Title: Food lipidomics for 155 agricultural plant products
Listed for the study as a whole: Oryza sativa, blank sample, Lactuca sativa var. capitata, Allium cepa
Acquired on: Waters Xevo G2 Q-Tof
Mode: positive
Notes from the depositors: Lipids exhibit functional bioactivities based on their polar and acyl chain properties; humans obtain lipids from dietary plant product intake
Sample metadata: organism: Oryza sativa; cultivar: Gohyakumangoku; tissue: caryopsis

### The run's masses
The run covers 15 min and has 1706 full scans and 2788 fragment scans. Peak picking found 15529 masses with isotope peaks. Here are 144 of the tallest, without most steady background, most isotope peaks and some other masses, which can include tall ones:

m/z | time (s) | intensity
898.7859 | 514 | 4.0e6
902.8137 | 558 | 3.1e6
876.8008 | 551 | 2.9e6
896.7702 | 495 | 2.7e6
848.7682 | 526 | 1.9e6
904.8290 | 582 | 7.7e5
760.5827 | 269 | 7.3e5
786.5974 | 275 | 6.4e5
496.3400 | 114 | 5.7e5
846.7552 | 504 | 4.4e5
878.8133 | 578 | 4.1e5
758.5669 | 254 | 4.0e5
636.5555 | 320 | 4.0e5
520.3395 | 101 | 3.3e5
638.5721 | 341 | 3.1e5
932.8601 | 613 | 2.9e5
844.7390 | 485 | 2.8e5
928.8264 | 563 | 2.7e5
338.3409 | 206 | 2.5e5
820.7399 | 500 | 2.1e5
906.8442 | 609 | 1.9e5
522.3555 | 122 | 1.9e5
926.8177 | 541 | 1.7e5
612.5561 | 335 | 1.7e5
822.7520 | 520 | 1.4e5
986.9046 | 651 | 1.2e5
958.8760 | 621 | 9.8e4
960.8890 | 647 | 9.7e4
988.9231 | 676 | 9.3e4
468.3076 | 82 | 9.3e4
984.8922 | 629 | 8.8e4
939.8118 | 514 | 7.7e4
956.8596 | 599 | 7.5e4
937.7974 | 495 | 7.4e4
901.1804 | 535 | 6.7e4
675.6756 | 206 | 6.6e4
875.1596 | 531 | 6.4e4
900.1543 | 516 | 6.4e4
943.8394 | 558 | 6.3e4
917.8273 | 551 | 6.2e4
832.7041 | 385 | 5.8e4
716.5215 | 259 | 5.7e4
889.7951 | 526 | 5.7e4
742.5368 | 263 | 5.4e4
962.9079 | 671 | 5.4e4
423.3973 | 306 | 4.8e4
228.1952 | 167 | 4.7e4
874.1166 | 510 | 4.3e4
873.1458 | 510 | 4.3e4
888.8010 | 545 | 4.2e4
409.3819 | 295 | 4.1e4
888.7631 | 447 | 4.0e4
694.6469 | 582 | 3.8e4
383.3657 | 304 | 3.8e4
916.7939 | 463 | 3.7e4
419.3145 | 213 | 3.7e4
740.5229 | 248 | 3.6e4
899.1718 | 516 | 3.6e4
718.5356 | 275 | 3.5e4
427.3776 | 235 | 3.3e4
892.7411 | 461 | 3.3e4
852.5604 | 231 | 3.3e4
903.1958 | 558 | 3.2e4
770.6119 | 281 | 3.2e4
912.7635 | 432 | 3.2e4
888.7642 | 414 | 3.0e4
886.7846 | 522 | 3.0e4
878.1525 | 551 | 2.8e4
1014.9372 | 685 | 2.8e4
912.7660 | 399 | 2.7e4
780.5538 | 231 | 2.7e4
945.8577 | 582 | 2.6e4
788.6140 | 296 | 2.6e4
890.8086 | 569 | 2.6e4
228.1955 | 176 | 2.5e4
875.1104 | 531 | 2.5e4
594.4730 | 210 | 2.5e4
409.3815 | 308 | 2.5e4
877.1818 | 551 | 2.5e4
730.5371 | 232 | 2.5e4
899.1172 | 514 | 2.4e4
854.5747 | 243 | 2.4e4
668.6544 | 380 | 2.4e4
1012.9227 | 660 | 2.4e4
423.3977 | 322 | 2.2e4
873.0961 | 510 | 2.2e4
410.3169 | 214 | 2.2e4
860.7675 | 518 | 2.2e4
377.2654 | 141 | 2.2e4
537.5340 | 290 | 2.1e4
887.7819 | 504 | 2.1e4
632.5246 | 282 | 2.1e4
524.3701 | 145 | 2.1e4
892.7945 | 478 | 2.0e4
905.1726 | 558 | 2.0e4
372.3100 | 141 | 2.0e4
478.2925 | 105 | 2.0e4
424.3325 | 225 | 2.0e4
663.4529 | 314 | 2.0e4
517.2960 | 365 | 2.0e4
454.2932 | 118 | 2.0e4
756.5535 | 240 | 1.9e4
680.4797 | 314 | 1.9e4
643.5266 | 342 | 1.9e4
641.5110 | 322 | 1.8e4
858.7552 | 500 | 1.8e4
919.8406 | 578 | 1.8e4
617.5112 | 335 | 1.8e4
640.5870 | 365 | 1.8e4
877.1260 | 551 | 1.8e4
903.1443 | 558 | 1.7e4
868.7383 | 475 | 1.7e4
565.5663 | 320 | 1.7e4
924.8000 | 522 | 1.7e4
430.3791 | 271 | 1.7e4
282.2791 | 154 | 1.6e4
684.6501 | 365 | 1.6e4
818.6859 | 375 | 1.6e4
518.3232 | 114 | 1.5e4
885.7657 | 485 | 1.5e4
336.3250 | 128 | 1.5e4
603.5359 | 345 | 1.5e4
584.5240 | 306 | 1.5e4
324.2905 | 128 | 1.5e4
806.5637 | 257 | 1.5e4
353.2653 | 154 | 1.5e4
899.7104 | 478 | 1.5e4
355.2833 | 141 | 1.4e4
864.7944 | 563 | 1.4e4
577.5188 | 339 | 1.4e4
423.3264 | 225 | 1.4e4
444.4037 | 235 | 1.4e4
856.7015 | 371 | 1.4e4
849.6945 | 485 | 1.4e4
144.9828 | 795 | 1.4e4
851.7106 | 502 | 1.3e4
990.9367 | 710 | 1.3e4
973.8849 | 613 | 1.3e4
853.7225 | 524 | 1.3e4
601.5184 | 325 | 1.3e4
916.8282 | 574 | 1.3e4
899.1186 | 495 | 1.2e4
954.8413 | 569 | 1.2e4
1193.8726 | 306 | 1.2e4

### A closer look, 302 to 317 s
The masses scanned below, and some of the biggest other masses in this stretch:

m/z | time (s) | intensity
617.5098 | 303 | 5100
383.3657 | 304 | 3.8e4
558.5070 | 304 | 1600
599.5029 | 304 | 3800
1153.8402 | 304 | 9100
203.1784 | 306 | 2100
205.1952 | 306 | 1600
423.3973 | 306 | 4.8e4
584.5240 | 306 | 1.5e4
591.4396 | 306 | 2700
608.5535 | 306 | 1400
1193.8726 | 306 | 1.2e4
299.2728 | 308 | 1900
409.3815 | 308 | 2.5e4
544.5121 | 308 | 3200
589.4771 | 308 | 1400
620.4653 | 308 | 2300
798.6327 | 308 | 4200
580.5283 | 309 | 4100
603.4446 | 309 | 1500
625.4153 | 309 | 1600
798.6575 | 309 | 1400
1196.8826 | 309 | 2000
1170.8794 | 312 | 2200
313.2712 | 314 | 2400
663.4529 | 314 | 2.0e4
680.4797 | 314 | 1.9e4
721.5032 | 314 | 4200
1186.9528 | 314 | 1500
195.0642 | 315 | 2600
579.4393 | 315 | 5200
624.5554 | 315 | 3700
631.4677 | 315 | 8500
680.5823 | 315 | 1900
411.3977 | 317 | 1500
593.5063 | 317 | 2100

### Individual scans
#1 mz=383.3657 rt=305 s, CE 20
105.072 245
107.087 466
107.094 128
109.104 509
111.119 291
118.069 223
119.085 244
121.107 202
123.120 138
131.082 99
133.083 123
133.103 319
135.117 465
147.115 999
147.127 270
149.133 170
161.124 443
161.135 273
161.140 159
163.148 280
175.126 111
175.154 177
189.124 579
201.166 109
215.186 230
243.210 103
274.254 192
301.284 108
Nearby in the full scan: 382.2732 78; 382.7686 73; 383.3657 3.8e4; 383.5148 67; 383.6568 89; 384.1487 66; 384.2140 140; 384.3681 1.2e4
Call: Tentative composition C28H47+. Some main peaks are unassigned, so the spectrum may be mixed.

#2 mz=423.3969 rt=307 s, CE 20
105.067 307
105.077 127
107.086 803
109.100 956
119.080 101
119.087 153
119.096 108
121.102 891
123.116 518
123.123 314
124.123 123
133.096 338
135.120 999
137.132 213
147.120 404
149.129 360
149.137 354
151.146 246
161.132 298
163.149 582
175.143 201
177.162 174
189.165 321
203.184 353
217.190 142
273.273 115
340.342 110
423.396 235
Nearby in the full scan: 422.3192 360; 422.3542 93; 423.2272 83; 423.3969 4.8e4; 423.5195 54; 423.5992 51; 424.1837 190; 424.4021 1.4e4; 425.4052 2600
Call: Tentative composition C31H51+. This scan alone may not settle the call.

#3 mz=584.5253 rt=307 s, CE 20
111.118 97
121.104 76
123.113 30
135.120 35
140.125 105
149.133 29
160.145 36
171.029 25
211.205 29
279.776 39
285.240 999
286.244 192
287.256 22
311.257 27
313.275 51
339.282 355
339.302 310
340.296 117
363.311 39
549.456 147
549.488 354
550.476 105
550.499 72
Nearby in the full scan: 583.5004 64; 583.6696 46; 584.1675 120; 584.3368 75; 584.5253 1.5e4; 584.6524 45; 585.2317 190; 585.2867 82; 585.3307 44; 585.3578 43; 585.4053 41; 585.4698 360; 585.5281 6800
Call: Likely formula C35H66O5 ([M+NH4]+, ion C35H70NO5+). Class: Glycerolipids.
Annotated peaks: 549.488 C35H65O4+ | 313.275 C19H37O3+ | 285.240 C17H33O3+ | 111.118 C8H15+

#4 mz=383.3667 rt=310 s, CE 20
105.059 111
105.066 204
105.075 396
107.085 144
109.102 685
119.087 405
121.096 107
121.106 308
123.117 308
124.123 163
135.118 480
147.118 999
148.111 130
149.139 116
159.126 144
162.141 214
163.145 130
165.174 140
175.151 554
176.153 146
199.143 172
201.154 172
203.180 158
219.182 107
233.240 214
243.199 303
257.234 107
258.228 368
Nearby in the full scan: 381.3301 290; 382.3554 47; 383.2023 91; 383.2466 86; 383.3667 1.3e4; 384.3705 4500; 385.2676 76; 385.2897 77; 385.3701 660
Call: Tentative composition C28H47+. Some main peaks are unassigned, so the spectrum may be mixed.

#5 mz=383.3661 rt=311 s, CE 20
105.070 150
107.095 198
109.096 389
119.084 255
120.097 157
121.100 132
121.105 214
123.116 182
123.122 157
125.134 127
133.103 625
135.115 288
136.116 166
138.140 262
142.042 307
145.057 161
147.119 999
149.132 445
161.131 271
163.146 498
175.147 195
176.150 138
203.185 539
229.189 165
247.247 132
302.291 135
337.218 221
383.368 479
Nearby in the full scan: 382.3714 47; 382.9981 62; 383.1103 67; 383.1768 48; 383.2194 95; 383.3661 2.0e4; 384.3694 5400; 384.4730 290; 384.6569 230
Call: Tentative composition C28H47+. Some main peaks are unassigned, so the spectrum may be mixed.

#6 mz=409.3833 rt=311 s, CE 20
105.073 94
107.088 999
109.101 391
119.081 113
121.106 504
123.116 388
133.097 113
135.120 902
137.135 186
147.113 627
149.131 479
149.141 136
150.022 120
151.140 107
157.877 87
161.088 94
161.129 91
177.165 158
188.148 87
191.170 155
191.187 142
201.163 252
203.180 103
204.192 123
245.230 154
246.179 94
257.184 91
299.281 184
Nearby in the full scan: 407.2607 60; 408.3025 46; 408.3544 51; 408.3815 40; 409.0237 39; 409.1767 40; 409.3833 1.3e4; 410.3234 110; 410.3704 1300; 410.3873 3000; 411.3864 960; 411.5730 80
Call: Tentative composition C30H49+. May be an in-source fragment. Some main peaks are unassigned, so the spectrum may be mixed.

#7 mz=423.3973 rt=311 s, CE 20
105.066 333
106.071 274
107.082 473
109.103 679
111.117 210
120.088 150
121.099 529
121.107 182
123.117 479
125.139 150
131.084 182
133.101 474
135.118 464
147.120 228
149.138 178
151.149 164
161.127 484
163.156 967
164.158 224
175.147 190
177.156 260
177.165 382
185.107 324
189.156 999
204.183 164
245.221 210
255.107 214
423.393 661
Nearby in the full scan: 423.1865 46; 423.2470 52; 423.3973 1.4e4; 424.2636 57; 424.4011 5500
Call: By mass alone: 163.156 C6H19N4O+, 151.149 C11H19+, 133.101 C10H13+, 123.117 C9H15+, 111.117 C8H15+.

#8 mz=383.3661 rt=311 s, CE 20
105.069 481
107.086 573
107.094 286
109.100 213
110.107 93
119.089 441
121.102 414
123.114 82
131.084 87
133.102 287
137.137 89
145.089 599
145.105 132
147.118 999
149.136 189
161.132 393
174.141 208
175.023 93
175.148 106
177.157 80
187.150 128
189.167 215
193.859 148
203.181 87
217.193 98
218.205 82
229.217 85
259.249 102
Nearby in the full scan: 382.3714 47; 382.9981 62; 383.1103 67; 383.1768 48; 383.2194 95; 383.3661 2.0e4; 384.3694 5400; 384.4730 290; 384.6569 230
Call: Tentative composition C28H47+.
Annotated peaks: 203.181 C15H23+ | 187.150 C14H19+ | 175.148 C13H19+ | 161.132 C12H17+ | 147.118 C11H15+ | 133.102 C10H13+ | 131.084 C10H11+ | 121.102 C9H13+ | 109.100 C8H13+ | 107.086 C8H11+ | 105.069 C8H9+

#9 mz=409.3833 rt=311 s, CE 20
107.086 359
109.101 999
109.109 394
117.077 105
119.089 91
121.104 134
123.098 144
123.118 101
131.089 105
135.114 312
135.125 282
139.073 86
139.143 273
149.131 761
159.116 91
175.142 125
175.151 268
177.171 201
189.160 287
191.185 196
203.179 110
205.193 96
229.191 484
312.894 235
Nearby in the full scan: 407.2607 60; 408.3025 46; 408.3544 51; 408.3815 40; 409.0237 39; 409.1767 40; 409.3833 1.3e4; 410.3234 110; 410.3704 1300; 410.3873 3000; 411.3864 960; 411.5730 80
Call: Tentative composition C30H49+. May be an in-source fragment. Some main peaks are unassigned, so the spectrum may be mixed.

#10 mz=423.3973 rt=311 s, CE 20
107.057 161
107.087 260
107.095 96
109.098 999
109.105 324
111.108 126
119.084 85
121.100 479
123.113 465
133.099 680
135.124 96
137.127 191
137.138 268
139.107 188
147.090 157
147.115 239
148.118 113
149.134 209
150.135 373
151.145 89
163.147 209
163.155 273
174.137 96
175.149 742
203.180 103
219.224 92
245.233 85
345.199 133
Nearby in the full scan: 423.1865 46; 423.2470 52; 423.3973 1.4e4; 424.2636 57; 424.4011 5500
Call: Tentative composition C31H51+. This scan alone may not settle the call. Some main peaks are unassigned, so the spectrum may be mixed.

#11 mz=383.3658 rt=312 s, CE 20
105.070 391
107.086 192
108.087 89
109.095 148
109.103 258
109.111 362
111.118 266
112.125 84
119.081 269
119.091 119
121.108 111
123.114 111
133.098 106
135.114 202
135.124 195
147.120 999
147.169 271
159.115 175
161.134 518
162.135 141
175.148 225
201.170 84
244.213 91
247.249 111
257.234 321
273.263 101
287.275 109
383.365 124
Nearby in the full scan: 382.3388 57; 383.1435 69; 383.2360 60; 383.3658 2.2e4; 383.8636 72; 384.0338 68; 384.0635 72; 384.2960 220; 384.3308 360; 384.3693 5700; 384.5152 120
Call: Tentative composition C28H47+. Some main peaks are unassigned, so the spectrum may be mixed.

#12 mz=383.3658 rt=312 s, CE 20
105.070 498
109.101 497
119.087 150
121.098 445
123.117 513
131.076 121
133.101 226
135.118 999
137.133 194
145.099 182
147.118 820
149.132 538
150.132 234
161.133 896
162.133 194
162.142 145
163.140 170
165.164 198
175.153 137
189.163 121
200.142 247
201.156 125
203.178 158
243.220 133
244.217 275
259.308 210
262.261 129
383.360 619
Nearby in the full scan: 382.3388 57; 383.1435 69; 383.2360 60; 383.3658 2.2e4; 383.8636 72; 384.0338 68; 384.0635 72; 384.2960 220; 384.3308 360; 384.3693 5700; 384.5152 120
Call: By mass alone: 165.164 C12H21+, 161.133 C12H17+, 137.133 C10H17+, 135.118 C10H15+, 123.117 C9H15+, 109.101 C8H13+, 105.070 C8H9+.

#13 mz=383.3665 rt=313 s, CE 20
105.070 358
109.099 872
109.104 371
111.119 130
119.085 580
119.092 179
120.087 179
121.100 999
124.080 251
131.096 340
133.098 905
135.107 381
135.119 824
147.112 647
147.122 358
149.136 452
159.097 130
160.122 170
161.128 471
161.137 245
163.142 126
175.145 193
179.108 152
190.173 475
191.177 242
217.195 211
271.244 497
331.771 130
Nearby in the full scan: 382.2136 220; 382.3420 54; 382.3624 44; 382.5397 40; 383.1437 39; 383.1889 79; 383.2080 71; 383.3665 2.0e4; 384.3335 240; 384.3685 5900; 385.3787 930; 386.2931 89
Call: By mass alone: 147.112 C6H15N2O2+, 105.070 C8H9+.

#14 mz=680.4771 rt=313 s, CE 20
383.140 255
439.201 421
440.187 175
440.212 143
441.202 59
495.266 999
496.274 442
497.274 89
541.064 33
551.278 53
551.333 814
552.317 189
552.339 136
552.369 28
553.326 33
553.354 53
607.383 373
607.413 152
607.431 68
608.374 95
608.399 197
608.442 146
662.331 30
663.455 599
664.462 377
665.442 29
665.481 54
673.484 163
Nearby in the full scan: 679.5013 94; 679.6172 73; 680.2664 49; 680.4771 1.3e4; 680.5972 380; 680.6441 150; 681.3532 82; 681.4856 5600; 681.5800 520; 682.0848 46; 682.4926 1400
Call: [M+NH4]+ of C42H63O4P, probably Tris(2,4-di-tert-butylphenyl)phosphate, CC(C)(C)c1ccc(OP(=O)(Oc2ccc(C(C)(C)C)cc2C(C)(C)C)Oc2ccc(C(C)(C)C)cc2C(C)(C)C)c(C(C)(C)C)c1.
Candidates for C42H63O4P [M+NH4]+, with the chance of each: 0.70 Tris(2,4-di-tert-butylphenyl)phosphate, CC(C)(C)c1ccc(OP(=O)(Oc2ccc(C(C)(C)C)cc2C(C)(C)C)Oc2ccc(C(C)(C)C)cc2C(C)(C)C)c(C(C)(C)C)c1 | 0.30 something else
Annotated peaks: 663.455 C42H64O4P+ | 551.333 C34H48O4P+ | 495.266 C30H40O4P+ | 439.201 C26H32O4P+ | 383.140 C22H24O4P+

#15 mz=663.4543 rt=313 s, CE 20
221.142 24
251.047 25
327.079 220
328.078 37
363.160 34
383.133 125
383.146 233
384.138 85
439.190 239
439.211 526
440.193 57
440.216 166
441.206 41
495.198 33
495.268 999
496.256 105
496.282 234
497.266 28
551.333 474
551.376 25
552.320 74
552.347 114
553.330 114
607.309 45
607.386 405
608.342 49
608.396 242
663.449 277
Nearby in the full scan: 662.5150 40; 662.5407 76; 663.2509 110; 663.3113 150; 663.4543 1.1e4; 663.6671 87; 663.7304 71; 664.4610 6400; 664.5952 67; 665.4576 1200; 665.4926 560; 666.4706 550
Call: Appears at about the same time as scan 14, and the two masses fit one molecule, C42H63O4P, as [M+NH4]+ there and [M+H]+ here. So this ion is probably C42H64O4P+.

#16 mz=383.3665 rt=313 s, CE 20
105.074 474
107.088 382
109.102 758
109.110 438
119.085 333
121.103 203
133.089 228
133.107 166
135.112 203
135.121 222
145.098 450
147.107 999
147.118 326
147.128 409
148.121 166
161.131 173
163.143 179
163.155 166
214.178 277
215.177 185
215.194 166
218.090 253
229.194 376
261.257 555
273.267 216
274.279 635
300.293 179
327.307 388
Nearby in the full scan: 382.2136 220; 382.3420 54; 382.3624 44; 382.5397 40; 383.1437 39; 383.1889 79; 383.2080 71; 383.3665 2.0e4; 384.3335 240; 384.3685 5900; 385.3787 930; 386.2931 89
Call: Tentative composition C28H47+. This scan alone may not settle the call. Some main peaks are unassigned, so the spectrum may be mixed.

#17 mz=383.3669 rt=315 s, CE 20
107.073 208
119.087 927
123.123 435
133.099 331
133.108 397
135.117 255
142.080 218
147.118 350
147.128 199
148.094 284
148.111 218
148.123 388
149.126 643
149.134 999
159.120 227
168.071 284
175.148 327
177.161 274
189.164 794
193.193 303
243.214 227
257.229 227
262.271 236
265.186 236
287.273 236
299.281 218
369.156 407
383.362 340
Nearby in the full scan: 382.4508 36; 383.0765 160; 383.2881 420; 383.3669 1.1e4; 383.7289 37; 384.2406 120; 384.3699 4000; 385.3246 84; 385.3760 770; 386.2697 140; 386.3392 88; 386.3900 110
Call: Tentative composition C28H47+. Some main peaks are unassigned, so the spectrum may be mixed.

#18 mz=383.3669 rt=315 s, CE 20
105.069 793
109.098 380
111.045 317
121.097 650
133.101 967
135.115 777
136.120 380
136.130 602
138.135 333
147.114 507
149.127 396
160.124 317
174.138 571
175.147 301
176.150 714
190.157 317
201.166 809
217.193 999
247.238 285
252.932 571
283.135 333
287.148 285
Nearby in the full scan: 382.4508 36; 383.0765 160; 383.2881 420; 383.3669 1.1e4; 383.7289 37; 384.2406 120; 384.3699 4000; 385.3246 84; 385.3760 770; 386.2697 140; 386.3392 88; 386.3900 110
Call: Tentative composition C28H47+. This scan alone may not settle the call. Some main peaks are unassigned, so the spectrum may be mixed.

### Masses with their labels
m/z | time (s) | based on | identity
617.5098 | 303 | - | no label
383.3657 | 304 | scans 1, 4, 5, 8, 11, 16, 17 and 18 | tentatively C28H47+ (the spectrum may be mixed)
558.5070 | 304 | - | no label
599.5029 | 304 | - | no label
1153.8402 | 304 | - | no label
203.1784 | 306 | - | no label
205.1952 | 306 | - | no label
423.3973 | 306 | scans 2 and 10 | tentatively C31H51+
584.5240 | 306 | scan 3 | probably C35H66O5 [M+NH4]+
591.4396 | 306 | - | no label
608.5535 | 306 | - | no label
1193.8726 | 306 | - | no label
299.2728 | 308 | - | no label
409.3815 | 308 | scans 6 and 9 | tentatively C30H49+ (the spectrum may be mixed)
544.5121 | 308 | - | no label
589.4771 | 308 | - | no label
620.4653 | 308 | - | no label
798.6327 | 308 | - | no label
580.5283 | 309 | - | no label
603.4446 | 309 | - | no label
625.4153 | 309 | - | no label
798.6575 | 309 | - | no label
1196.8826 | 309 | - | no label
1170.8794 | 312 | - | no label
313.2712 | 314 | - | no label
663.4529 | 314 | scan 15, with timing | probably [M+H]+ of the molecule that gives 680.4797 (likely Tris(2,4-di-tert-butylphenyl)phosphate), usually a lab contaminant
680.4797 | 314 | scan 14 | likely Tris(2,4-di-tert-butylphenyl)phosphate, C42H63O4P [M+NH4]+, usually a lab contaminant
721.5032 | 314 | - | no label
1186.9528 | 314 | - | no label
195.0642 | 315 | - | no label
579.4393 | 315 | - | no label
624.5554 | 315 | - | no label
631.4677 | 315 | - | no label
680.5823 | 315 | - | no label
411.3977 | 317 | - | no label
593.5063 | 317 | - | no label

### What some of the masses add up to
- At 314 s, 2 masses probably come from one molecule, likely Tris(2,4-di-tert-butylphenyl)phosphate (C42H63O4P), usually a lab contaminant: 680.4797 [M+NH4]+ and 663.4529 [M+H]+.